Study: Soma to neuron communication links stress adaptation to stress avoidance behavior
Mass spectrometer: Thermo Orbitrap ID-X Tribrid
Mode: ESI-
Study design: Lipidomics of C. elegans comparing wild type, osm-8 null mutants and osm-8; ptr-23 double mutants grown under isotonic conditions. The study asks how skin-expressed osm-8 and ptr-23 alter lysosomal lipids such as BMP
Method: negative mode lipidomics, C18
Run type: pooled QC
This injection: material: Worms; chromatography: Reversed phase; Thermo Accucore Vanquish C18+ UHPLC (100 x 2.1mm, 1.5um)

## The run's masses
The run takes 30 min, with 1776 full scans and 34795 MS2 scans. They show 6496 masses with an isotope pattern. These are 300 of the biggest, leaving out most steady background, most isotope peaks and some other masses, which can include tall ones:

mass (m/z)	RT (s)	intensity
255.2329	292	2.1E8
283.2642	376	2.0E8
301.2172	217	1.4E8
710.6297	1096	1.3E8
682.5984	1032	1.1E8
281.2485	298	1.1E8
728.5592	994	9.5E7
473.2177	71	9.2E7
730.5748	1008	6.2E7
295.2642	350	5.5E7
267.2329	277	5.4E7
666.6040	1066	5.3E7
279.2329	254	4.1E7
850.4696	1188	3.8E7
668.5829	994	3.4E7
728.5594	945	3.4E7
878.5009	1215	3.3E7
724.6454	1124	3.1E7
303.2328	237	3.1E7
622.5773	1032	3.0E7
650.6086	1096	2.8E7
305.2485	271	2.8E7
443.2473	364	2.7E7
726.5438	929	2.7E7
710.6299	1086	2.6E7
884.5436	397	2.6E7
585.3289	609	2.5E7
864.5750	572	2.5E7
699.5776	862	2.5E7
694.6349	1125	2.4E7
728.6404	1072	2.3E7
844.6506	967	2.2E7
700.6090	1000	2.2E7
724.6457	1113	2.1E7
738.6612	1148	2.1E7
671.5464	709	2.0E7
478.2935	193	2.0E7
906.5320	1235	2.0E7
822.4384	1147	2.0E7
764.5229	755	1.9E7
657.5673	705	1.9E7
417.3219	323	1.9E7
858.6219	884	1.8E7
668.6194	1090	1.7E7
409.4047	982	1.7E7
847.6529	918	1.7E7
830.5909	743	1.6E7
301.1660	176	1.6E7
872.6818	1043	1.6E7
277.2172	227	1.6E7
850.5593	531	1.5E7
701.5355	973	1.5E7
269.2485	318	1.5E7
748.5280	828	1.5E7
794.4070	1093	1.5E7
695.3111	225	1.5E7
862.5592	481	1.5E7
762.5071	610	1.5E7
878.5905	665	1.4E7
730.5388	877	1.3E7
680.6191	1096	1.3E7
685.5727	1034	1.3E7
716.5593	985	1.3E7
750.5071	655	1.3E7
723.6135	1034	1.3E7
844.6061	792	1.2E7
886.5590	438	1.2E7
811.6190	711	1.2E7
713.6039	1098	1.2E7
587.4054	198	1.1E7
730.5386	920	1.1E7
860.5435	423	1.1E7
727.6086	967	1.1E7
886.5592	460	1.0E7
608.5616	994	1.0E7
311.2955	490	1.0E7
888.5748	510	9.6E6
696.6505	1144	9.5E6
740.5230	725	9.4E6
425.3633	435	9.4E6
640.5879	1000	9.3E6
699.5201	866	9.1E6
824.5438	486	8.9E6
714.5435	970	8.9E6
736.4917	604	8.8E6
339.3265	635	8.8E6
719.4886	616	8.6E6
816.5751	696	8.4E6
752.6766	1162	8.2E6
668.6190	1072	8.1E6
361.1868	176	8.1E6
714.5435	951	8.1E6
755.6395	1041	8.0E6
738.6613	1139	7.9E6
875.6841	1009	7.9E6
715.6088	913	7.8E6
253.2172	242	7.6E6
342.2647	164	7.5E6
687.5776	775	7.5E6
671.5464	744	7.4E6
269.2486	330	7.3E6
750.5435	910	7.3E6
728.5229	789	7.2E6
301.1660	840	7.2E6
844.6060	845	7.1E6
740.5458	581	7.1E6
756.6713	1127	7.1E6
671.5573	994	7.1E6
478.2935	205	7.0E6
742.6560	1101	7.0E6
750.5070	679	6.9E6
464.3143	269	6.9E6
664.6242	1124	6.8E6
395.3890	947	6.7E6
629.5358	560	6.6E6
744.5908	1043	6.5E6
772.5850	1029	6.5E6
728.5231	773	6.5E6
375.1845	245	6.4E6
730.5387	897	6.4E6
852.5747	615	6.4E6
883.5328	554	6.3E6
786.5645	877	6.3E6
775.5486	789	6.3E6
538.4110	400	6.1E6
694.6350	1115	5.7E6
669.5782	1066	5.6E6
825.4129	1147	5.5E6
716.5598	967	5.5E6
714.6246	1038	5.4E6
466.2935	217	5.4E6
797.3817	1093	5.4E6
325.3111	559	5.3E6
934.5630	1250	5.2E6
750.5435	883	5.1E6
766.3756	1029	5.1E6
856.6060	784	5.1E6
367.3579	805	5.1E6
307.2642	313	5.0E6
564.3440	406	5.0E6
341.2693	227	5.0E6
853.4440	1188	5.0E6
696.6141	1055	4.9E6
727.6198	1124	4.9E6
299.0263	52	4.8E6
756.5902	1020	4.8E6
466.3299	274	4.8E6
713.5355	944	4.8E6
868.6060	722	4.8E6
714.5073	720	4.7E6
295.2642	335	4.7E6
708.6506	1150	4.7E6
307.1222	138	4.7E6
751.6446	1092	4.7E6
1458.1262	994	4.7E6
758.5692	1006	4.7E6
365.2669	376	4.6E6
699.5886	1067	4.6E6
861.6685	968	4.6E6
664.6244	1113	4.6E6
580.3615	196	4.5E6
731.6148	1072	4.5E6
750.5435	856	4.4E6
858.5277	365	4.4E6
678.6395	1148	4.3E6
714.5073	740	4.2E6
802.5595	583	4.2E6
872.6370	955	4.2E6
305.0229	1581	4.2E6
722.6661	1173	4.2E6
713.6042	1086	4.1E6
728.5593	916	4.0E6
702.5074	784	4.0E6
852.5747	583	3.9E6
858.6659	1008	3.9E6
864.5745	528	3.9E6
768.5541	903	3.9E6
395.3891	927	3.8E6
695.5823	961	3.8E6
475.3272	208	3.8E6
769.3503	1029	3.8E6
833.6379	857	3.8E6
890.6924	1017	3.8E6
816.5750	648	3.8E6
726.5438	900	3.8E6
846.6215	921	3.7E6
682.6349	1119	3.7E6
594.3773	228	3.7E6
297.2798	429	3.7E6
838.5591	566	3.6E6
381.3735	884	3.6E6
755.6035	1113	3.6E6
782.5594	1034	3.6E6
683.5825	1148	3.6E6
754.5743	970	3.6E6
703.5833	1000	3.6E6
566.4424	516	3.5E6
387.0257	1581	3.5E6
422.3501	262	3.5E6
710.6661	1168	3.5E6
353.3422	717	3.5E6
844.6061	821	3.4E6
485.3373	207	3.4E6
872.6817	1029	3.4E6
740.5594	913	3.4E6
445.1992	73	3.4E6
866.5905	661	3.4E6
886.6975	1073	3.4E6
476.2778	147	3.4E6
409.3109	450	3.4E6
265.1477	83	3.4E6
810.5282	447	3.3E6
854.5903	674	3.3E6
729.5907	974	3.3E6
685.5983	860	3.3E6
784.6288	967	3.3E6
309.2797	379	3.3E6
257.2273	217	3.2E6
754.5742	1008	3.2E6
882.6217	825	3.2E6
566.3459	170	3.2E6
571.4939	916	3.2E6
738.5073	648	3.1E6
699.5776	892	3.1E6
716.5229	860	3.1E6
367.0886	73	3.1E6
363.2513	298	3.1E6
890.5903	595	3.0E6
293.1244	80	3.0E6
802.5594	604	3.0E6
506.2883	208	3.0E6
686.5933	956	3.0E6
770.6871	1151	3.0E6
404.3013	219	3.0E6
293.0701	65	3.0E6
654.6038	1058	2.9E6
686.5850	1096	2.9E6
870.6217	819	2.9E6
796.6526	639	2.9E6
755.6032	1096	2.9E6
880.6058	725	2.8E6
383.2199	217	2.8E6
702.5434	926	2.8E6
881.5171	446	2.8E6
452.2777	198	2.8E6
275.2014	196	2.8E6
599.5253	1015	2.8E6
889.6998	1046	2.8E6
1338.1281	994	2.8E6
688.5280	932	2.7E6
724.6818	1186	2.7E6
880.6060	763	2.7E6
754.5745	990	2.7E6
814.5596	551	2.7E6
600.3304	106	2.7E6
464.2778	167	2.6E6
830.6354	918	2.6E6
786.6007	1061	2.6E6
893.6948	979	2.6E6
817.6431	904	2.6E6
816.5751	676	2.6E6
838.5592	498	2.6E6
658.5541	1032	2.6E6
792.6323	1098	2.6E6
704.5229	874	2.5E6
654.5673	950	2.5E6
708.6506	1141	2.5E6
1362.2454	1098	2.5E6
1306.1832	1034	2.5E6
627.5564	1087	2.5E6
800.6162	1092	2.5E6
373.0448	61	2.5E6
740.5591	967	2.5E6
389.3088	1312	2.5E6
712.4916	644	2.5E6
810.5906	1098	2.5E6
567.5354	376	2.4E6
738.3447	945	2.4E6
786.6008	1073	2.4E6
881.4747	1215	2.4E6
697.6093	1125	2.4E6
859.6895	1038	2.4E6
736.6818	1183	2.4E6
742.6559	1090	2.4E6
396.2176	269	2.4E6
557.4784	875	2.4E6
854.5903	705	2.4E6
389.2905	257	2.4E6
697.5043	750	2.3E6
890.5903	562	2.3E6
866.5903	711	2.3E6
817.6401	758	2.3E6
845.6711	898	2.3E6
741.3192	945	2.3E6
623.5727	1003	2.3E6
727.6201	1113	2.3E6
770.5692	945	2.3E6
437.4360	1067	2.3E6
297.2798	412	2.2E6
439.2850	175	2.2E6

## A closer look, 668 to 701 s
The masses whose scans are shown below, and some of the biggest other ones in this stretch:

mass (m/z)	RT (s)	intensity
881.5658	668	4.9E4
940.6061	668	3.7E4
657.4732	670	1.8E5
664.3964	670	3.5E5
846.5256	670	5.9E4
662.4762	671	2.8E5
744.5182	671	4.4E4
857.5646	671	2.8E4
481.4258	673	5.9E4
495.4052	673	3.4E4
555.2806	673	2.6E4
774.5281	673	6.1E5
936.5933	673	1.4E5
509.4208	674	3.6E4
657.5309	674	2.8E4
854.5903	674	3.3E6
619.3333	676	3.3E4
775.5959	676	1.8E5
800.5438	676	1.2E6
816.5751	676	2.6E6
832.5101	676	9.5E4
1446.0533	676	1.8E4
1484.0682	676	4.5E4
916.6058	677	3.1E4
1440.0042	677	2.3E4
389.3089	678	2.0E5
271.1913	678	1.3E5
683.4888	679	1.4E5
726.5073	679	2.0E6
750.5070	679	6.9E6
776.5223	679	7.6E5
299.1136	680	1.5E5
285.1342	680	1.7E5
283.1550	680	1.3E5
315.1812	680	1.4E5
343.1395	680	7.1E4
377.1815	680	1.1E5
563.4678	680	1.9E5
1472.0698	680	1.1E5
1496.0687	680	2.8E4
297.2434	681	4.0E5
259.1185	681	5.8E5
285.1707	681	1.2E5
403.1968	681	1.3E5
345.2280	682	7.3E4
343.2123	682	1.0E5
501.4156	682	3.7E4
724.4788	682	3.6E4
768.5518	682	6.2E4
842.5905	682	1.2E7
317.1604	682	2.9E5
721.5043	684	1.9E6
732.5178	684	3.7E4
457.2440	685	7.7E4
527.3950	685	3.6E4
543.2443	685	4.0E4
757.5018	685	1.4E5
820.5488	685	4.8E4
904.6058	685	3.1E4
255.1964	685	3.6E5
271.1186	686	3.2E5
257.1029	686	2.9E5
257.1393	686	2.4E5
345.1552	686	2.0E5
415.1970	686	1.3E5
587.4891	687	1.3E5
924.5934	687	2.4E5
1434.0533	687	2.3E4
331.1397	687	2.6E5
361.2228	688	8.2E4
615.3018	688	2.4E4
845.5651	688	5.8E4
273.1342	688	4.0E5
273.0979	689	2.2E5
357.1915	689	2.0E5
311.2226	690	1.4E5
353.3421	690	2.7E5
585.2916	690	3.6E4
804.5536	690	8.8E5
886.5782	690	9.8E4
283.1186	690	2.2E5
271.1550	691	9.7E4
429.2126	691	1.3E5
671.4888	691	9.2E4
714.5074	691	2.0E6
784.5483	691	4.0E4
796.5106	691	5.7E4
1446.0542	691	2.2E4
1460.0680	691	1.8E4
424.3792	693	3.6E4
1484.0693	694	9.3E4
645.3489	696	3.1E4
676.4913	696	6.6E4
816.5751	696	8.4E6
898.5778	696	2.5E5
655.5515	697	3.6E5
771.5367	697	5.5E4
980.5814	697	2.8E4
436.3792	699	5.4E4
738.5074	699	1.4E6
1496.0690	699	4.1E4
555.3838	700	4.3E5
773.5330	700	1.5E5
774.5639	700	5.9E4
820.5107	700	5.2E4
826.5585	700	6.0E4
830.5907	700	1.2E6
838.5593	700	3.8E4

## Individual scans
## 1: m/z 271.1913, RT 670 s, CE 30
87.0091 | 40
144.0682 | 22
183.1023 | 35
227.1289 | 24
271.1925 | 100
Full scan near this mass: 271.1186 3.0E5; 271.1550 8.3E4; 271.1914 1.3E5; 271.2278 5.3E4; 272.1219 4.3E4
Composition C15H27O4-; not identified further. Estimated probability 0.95.
Peak formulas, by exact mass:
271.1925 = C15H27O4- precursor
227.1289 = C12H19O4-
183.1023 = C10H15O3-
87.0091 = C3H3O3-

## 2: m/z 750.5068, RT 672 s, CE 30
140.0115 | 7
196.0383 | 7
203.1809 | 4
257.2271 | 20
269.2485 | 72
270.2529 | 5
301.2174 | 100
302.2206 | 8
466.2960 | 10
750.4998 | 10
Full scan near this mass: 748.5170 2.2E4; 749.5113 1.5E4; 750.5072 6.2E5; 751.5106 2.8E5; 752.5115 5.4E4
PE 17:0_20:5, C42H74NO8P, [M-H]-; phosphatidylethanolamine by its class-specific fragments. Chain lengths come from the fragments; sn-positions and double-bond positions are open.
Peak formulas, by exact mass:
750.4998 = C42H73NO8P- precursor
301.2174 = C20H29O2-
269.2485 = C17H33O2-
257.2271 = C19H29-
203.1809 = C15H23-
196.0383 = C5H11NO5P-
140.0115 = C2H7NO4P-

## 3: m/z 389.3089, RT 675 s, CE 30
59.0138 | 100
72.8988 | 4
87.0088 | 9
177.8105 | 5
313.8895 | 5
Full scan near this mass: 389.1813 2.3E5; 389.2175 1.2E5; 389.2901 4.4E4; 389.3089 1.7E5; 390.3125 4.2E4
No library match. Ranked ion formulas (unconfirmed): C22H45O3S- 0.40. The spectrum may be mixed.

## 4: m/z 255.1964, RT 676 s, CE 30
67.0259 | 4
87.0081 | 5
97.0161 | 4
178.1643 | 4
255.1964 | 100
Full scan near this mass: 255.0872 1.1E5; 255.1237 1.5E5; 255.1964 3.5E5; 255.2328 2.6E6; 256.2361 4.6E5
Composition C15H27O3-; not identified further. The spectrum may be mixed.

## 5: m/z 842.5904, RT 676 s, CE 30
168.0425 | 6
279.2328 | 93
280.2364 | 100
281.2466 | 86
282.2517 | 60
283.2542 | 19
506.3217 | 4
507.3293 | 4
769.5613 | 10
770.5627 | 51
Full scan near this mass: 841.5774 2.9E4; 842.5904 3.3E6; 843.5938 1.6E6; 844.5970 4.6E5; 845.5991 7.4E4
Composition C46H85NO10P-; not identified further.

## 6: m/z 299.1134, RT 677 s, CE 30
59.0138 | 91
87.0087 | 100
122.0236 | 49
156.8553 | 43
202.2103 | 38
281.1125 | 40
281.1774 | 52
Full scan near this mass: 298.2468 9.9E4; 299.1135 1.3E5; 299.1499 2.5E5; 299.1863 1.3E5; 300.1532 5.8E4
Tentative composition C14H19O7-. A better scan would help confirm this. The spectrum may be mixed.

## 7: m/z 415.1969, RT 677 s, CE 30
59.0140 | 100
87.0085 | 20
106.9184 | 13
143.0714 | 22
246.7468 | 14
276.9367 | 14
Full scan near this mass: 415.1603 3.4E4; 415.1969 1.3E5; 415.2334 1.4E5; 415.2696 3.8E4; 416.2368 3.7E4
Tentative composition C20H31O9-. Estimated probability 0.71. The spectrum may be mixed.
Peak formulas, by exact mass:
143.0714 = C7H11O3-
87.0085 = C3H3O3-
59.0140 = C2H3O2-

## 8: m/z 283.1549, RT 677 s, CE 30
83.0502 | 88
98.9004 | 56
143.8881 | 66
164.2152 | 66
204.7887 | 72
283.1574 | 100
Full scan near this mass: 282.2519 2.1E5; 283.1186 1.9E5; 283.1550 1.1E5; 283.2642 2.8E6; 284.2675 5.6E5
Tentative composition C15H23O5-. The spectrum may be mixed.

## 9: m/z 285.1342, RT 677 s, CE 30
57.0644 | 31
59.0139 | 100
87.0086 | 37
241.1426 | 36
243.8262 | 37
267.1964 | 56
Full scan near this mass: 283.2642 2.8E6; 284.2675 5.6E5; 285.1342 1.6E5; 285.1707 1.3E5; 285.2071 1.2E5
Tentative composition C14H21O6-. A better scan would help confirm this. The spectrum may be mixed.

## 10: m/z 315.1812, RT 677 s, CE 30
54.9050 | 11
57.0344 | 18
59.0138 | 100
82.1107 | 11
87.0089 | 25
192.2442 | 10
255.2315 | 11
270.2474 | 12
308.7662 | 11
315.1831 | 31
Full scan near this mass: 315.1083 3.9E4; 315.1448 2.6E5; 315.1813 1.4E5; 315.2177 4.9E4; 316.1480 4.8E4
Tentative composition C16H27O6-. A better scan would help confirm this. Estimated probability 0.89. The spectrum may be mixed.
Peak formulas, by exact mass:
315.1831 = C16H27O6- precursor
87.0089 = C3H3O3-
59.0138 = C2H3O2-
57.0344 = C3H5O-

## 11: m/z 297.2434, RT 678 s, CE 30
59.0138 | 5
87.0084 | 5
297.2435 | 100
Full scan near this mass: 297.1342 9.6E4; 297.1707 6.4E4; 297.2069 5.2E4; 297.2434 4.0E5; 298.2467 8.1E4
Ion C18H33O3-, likely [M-H]- of C18H34O3; structure open. A better scan would help confirm this. Estimated probability 0.74.
Peak formulas, by exact mass:
297.2435 = C18H33O3- precursor
87.0084 = C3H3O3-
59.0138 = C2H3O2-

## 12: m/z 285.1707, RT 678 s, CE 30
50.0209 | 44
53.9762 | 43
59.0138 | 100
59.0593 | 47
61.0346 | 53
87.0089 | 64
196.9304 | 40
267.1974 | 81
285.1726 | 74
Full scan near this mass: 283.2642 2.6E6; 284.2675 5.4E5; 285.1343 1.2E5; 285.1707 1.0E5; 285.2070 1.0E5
Tentative composition C15H25O5-. A better scan would help confirm this. The spectrum may be mixed.

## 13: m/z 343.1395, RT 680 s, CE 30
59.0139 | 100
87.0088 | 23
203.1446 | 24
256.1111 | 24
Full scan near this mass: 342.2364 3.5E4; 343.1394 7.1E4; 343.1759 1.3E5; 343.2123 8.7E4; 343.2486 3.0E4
Composition C16H23O8-; not identified further. Estimated probability 0.96.
Peak formulas, by exact mass:
203.1446 = C14H19O-
87.0088 = C3H3O3-
59.0139 = C2H3O2-

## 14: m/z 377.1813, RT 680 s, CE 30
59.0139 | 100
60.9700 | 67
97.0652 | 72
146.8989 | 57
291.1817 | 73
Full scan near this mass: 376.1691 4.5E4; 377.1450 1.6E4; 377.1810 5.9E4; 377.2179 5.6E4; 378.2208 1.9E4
Composition C17H29O9-; not identified further. Estimated probability 0.94.
Peak formulas, by exact mass:
291.1817 = C14H27O6-
97.0652 = C6H9O-
59.0139 = C2H3O2-

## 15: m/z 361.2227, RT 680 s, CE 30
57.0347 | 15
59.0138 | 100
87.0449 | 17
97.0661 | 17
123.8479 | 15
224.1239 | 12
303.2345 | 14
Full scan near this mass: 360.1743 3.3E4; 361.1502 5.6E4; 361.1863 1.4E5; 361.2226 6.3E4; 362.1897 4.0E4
Composition C18H33O7-; not identified further. Estimated probability 0.97.
Peak formulas, by exact mass:
97.0661 = C6H9O-
87.0449 = C4H7O2-
59.0138 = C2H3O2-
57.0347 = C3H5O-

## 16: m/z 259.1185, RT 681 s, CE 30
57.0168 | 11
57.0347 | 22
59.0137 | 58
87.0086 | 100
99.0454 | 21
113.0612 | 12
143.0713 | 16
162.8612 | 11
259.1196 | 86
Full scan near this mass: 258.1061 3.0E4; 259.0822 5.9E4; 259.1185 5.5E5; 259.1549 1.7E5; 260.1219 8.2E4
Composition C12H19O6-; not identified further. Estimated probability 1.00.
Peak formulas, by exact mass:
259.1196 = C12H19O6- precursor
143.0713 = C7H11O3-
113.0612 = C6H9O2-
99.0454 = C5H7O2-
87.0086 = C3H3O3-
59.0137 = C2H3O2-
57.0347 = C3H5O-

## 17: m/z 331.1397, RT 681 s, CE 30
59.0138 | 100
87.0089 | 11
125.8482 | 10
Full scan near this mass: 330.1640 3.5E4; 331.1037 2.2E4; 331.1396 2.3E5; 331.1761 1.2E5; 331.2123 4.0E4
Composition C15H23O8-; not identified further. Estimated probability 0.92.
Peak formulas, by exact mass:
87.0089 = C3H3O3-
59.0138 = C2H3O2-

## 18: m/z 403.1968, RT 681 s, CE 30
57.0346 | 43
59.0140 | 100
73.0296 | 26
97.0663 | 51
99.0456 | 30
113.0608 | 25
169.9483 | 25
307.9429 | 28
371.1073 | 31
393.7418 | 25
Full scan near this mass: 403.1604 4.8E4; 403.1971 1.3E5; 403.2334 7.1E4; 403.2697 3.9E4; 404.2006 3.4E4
Composition C19H31O9-; not identified further. Estimated probability 1.00.
Peak formulas, by exact mass:
113.0608 = C6H9O2-
99.0456 = C5H7O2-
97.0663 = C6H9O-
73.0296 = C3H5O2-
59.0140 = C2H3O2-
57.0346 = C3H5O-

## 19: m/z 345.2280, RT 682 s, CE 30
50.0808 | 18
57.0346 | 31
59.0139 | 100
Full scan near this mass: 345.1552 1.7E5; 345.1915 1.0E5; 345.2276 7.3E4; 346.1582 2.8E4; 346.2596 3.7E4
Composition C18H33O6-; not identified further. Estimated probability 0.95.
Peak formulas, by exact mass:
59.0139 = C2H3O2-
57.0346 = C3H5O-

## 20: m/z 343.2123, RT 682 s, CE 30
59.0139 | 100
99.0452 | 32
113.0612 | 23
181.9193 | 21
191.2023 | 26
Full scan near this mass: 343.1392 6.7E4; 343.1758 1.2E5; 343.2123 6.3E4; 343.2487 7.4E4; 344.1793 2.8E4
Composition C18H31O6-; not identified further. Estimated probability 0.93.
Peak formulas, by exact mass:
113.0612 = C6H9O2-
99.0452 = C5H7O2-
59.0139 = C2H3O2-

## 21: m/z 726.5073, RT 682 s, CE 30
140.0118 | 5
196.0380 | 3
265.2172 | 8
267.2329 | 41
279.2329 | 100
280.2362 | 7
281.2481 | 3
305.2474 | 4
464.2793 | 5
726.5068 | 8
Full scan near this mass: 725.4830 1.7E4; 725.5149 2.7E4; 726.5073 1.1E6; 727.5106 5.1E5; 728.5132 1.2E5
[M-H]- of PE 17:1_18:2, C40H74NO8P (rule-based lipid annotation).
Peak formulas, by exact mass:
726.5068 = C40H73NO8P- precursor
464.2793 = C22H43NO7P-
279.2329 = C18H31O2-
267.2329 = C17H31O2-
265.2172 = C17H29O2-
140.0118 = C2H7NO4P-

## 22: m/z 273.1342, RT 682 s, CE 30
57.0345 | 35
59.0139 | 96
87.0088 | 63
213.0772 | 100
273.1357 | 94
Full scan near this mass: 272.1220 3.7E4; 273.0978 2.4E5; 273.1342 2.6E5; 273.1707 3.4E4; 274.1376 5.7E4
Composition C13H21O6-; not identified further. Estimated probability 1.00.
Peak formulas, by exact mass:
273.1357 = C13H21O6- precursor
213.0772 = C10H13O5-
87.0088 = C3H3O3-
59.0139 = C2H3O2-
57.0345 = C3H5O-

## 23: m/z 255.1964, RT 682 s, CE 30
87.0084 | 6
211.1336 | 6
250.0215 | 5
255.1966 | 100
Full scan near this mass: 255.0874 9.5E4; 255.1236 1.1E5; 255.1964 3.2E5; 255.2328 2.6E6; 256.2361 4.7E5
Composition C15H27O3-; not identified further. Estimated probability 0.97.
Peak formulas, by exact mass:
255.1966 = C15H27O3- precursor
211.1336 = C12H19O3-
87.0084 = C3H3O3-

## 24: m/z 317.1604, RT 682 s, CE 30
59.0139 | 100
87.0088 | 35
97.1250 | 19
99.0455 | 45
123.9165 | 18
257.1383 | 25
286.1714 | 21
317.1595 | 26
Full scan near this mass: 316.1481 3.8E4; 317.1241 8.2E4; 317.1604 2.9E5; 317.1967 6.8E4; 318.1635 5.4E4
Composition C15H25O7-; not identified further. Estimated probability 0.98.
Peak formulas, by exact mass:
317.1595 = C15H25O7- precursor
99.0455 = C5H7O2-
87.0088 = C3H3O3-
59.0139 = C2H3O2-

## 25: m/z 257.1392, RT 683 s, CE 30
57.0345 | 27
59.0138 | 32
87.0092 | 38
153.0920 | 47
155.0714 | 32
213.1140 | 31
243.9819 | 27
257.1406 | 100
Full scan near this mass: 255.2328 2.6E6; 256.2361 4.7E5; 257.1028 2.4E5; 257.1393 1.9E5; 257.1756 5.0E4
Composition C13H21O5-; not identified further. Estimated probability 1.00.
Peak formulas, by exact mass:
257.1406 = C13H21O5- precursor
213.1140 = C11H17O4-
155.0714 = C8H11O3-
153.0920 = C9H13O2-
87.0092 = C3H3O3-
59.0138 = C2H3O2-
57.0345 = C3H5O-

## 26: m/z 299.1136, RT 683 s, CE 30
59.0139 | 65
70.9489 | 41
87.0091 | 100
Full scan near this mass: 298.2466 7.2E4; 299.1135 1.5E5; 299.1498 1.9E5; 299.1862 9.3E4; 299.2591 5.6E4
Composition C14H19O7-; not identified further. Estimated probability 0.90.
Peak formulas, by exact mass:
87.0091 = C3H3O3-
59.0139 = C2H3O2-

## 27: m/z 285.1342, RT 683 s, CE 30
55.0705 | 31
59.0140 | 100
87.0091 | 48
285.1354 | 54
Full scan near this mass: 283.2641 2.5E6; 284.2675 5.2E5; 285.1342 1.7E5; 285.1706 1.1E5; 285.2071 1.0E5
Composition C14H21O6-; not identified further. Estimated probability 0.92.
Peak formulas, by exact mass:
285.1354 = C14H21O6- precursor
87.0091 = C3H3O3-
59.0140 = C2H3O2-

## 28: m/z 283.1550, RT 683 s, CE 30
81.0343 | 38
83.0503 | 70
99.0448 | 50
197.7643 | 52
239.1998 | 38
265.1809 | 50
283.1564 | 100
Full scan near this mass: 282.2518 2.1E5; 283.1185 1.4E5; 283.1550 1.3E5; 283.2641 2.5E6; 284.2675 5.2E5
Composition C15H23O5-; not identified further. Estimated probability 0.97.
Peak formulas, by exact mass:
283.1564 = C15H23O5- precursor
99.0448 = C5H7O2-
83.0503 = C5H7O-
81.0343 = C5H5O-

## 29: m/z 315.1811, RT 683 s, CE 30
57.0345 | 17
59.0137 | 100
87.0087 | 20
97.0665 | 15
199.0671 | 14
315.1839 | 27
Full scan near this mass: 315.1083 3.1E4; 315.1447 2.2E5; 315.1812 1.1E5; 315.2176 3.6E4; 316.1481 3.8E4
Composition C16H27O6-; not identified further. Estimated probability 0.99.
Peak formulas, by exact mass:
315.1839 = C16H27O6- precursor
97.0665 = C6H9O-
87.0087 = C3H3O3-
59.0137 = C2H3O2-
57.0345 = C3H5O-

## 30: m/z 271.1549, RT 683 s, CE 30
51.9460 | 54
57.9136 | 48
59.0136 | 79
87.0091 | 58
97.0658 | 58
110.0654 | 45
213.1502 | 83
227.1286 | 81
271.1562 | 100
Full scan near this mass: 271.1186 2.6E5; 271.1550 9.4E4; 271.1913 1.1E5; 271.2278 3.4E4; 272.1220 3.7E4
Composition C14H23O5-; not identified further. Estimated probability 0.99.
Peak formulas, by exact mass:
271.1562 = C14H23O5- precursor
227.1286 = C12H19O4-
213.1502 = C12H21O3-
97.0658 = C6H9O-
87.0091 = C3H3O3-
59.0136 = C2H3O2-

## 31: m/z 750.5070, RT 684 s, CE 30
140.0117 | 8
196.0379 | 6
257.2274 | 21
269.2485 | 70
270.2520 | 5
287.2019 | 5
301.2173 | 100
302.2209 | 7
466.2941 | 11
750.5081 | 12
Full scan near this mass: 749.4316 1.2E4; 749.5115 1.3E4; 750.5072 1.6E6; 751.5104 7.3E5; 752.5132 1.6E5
PE 17:0_20:5, C42H74NO8P, [M-H]-; phosphatidylethanolamine by its class-specific fragments.
Peak formulas, by exact mass:
750.5081 = C42H73NO8P- precursor
466.2941 = C22H45NO7P-
301.2173 = C20H29O2-
287.2019 = C19H27O2-
269.2485 = C17H33O2-
257.2274 = C19H29-
196.0379 = C5H11NO5P-
140.0117 = C2H7NO4P-

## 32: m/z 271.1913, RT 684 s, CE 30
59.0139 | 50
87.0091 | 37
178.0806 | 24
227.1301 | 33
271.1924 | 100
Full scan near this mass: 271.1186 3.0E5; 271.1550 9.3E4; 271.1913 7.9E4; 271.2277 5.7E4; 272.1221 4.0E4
Composition C15H27O4-; not identified further. Estimated probability 1.00.
Peak formulas, by exact mass:
271.1924 = C15H27O4- precursor
87.0091 = C3H3O3-
59.0139 = C2H3O2-

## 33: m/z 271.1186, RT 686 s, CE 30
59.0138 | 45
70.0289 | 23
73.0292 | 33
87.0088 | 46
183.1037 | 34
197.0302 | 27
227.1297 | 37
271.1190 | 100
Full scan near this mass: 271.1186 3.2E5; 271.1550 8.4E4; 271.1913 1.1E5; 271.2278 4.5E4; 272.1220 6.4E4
Composition C13H19O6-; not identified further. Estimated probability 0.99.
Peak formulas, by exact mass:
271.1190 = C13H19O6- precursor
227.1297 = C12H19O4-
87.0088 = C3H3O3-
73.0292 = C3H5O2-
59.0138 = C2H3O2-

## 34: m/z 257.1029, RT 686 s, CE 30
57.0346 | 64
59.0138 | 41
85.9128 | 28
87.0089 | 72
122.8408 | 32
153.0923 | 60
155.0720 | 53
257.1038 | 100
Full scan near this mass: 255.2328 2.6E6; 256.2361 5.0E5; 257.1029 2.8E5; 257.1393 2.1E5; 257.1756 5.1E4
Composition C12H17O6-; not identified further. Estimated probability 0.99.
Peak formulas, by exact mass:
257.1038 = C12H17O6- precursor
155.0720 = C8H11O3-
153.0923 = C9H13O2-
87.0089 = C3H3O3-
59.0138 = C2H3O2-
57.0346 = C3H5O-

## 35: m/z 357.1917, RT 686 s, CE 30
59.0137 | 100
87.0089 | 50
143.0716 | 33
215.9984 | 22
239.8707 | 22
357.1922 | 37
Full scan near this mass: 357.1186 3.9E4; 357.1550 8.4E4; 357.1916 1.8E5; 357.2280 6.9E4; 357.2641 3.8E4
Composition C18H29O7-; not identified further. Estimated probability 0.92.
Peak formulas, by exact mass:
357.1922 = C18H29O7- precursor
143.0716 = C7H11O3-
87.0089 = C3H3O3-
59.0137 = C2H3O2-

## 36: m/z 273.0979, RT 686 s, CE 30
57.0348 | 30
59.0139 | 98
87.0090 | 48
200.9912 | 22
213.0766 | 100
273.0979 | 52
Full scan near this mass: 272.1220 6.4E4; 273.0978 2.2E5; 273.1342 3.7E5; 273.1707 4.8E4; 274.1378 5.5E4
Composition C12H17O7-; not identified further. Estimated probability 0.99.
Peak formulas, by exact mass:
273.0979 = C12H17O7- precursor
213.0766 = C10H13O5-
87.0090 = C3H3O3-
59.0139 = C2H3O2-
57.0348 = C3H5O-

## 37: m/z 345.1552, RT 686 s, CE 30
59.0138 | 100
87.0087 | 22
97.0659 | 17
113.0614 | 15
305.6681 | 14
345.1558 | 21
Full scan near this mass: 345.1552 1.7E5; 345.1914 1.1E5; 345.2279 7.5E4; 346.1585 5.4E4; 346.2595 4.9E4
Composition C16H25O8-; not identified further. Estimated probability 0.94.
Peak formulas, by exact mass:
345.1558 = C16H25O8- precursor
113.0614 = C6H9O2-
97.0659 = C6H9O-
87.0087 = C3H3O3-
59.0138 = C2H3O2-

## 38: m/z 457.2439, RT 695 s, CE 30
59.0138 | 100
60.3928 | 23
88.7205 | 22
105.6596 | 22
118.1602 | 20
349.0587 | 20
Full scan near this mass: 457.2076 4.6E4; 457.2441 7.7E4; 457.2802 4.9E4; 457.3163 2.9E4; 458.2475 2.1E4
Tentative composition C23H37O9-. A better scan would help confirm this. Much of the strong signal is not assigned to this ion. The spectrum may be mixed.

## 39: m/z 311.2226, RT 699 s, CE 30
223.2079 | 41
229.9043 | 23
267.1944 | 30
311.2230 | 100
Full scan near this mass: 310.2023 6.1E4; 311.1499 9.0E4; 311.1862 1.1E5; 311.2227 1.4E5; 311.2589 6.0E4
Composition C18H31O4-; not identified further. A better scan would help confirm this. The spectrum may be mixed.

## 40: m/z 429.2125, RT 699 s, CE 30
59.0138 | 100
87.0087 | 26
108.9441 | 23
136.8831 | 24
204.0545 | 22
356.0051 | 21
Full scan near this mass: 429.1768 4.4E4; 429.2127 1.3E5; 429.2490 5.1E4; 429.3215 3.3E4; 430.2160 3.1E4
Tentative composition C21H33O9-. A better scan would help confirm this. Estimated probability 0.78. The spectrum may be mixed.
Peak formulas, by exact mass:
87.0087 = C3H3O3-
59.0138 = C2H3O2-

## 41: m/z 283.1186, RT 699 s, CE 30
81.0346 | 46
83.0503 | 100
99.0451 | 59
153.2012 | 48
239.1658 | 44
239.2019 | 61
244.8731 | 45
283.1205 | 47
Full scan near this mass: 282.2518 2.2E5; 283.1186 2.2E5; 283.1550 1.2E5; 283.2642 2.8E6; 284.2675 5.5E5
Tentative composition C14H19O6-. A better scan would help confirm this. Estimated probability 0.83. The spectrum may be mixed.
Peak formulas, by exact mass:
283.1205 = C14H19O6- precursor
99.0451 = C5H7O2-
83.0503 = C5H7O-
81.0346 = C5H5O-

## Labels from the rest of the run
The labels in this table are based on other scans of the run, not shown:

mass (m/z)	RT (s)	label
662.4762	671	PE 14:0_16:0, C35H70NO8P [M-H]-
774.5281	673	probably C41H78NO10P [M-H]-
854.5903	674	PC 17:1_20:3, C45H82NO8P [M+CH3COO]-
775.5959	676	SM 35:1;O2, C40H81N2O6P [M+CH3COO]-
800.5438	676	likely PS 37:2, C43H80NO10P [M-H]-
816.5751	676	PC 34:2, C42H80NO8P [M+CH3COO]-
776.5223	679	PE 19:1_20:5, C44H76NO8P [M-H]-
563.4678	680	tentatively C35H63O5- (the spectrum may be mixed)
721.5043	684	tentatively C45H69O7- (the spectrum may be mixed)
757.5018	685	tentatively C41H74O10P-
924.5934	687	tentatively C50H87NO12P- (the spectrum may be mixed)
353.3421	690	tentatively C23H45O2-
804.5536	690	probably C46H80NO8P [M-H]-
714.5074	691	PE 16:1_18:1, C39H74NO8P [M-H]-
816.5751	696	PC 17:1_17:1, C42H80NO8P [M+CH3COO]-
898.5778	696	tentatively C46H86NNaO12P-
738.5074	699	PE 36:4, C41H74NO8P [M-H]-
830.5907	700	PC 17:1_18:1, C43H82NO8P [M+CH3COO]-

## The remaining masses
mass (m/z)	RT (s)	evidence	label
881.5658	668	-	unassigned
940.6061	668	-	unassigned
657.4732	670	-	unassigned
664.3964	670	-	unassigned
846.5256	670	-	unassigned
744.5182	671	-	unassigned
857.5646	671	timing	probably [M+NO3]- of the molecule that gives 854.5903 (PC 17:1_20:3)
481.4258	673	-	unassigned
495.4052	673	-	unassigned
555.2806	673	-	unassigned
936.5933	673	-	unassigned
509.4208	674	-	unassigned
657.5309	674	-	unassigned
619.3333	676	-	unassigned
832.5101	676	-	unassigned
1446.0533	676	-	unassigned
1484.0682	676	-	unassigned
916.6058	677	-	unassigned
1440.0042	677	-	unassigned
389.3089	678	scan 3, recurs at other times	unassigned (perhaps background, or a peak's tail)
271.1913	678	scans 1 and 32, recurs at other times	C15H27O4- (perhaps background, or a peak's tail)
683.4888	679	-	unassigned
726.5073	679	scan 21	PE 17:1_18:2, C40H74NO8P [M-H]-
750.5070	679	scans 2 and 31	PE 17:0_20:5, C42H74NO8P [M-H]-
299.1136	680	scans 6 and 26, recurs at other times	tentatively C14H19O7- (the spectrum may be mixed) (perhaps background, or a peak's tail)
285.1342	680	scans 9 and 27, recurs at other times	tentatively C14H21O6- (the spectrum may be mixed) (perhaps background, or a peak's tail)
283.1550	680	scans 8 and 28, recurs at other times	tentatively C15H23O5- (the spectrum may be mixed) (perhaps background, or a peak's tail)
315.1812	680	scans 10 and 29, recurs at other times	tentatively C16H27O6- (the spectrum may be mixed) (perhaps background, or a peak's tail)
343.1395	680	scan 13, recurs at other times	C16H23O8- (perhaps background, or a peak's tail)
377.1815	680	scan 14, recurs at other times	C17H29O9- (perhaps background, or a peak's tail)
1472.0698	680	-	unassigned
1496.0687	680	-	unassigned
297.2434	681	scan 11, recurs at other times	probably C18H34O3 [M-H]- (perhaps background, or a peak's tail)
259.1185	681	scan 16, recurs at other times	C12H19O6- (perhaps background, or a peak's tail)
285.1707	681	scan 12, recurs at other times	tentatively C15H25O5- (the spectrum may be mixed) (perhaps background, or a peak's tail)
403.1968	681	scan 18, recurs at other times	C19H31O9- (perhaps background, or a peak's tail)
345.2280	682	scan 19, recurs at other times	C18H33O6- (perhaps background, or a peak's tail)
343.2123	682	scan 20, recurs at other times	C18H31O6- (perhaps background, or a peak's tail)
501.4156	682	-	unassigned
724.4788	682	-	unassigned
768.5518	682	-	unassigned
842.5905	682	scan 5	probably C46H85NO10P-
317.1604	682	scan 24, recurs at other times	C15H25O7- (perhaps background, or a peak's tail)
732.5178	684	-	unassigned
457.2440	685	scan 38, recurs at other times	tentatively C23H37O9- (the spectrum may be mixed) (perhaps background, or a peak's tail)
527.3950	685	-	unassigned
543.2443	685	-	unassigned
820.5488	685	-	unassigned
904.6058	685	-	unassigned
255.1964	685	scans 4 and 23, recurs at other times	probably C15H27O3- (the spectrum may be mixed) (perhaps background, or a peak's tail)
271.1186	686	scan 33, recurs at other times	C13H19O6- (perhaps background, or a peak's tail)
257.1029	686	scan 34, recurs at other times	C12H17O6- (perhaps background, or a peak's tail)
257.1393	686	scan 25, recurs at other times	C13H21O5- (perhaps background, or a peak's tail)
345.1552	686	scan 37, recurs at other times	C16H25O8- (perhaps background, or a peak's tail)
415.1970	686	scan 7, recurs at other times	tentatively C20H31O9- (the spectrum may be mixed) (perhaps background, or a peak's tail)
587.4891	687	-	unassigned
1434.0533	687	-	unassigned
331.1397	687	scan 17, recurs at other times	C15H23O8- (perhaps background, or a peak's tail)
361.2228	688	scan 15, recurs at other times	C18H33O7- (perhaps background, or a peak's tail)
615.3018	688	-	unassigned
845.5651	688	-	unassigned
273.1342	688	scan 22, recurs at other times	C13H21O6- (perhaps background, or a peak's tail)
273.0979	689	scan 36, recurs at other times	C12H17O7- (perhaps background, or a peak's tail)
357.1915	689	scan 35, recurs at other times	C18H29O7- (perhaps background, or a peak's tail)
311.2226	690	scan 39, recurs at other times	probably C18H31O4- (the spectrum may be mixed) (perhaps background, or a peak's tail)
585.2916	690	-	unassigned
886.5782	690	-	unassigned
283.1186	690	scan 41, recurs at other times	tentatively C14H19O6- (the spectrum may be mixed) (perhaps background, or a peak's tail)
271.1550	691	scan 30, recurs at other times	C14H23O5- (perhaps background, or a peak's tail)
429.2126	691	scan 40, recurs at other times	tentatively C21H33O9- (the spectrum may be mixed) (perhaps background, or a peak's tail)
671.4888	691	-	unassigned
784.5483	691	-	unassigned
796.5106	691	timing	probably [M-H+CH3COONa]- of the molecule that gives 714.5074 (PE 16:1_18:1)
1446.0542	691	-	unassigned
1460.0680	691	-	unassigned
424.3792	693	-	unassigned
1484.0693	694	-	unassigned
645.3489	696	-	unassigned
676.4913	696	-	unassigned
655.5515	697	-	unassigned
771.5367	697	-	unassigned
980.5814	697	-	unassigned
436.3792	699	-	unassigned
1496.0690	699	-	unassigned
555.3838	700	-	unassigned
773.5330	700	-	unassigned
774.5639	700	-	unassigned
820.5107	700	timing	probably [M-H+CH3COONa]- of the molecule that gives 738.5074 (PE 36:4)
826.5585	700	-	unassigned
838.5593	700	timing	probably [M-H+HCOONa]- of the molecule that gives 830.5907 (PC 17:1_18:1)

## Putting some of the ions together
- At 674 s, 2 masses probably come from one molecule, PC 17:1_20:3 (C45H82NO8P): 854.5903 [M+CH3COO]- and 857.5646 [M+NO3]-.
- At 691 s, 2 masses probably come from one molecule, PE 16:1_18:1 (C39H74NO8P): 714.5074 [M-H]- and 796.5106 [M-H+CH3COONa]-.
- At 699 s, 2 masses probably come from one molecule, PE 36:4 (C41H74NO8P): 738.5074 [M-H]- and 820.5107 [M-H+CH3COONa]-.
- At 700 s, 2 masses probably come from one molecule, PC 17:1_18:1 (C43H82NO8P): 830.5907 [M+CH3COO]- and 838.5593 [M-H+HCOONa]-.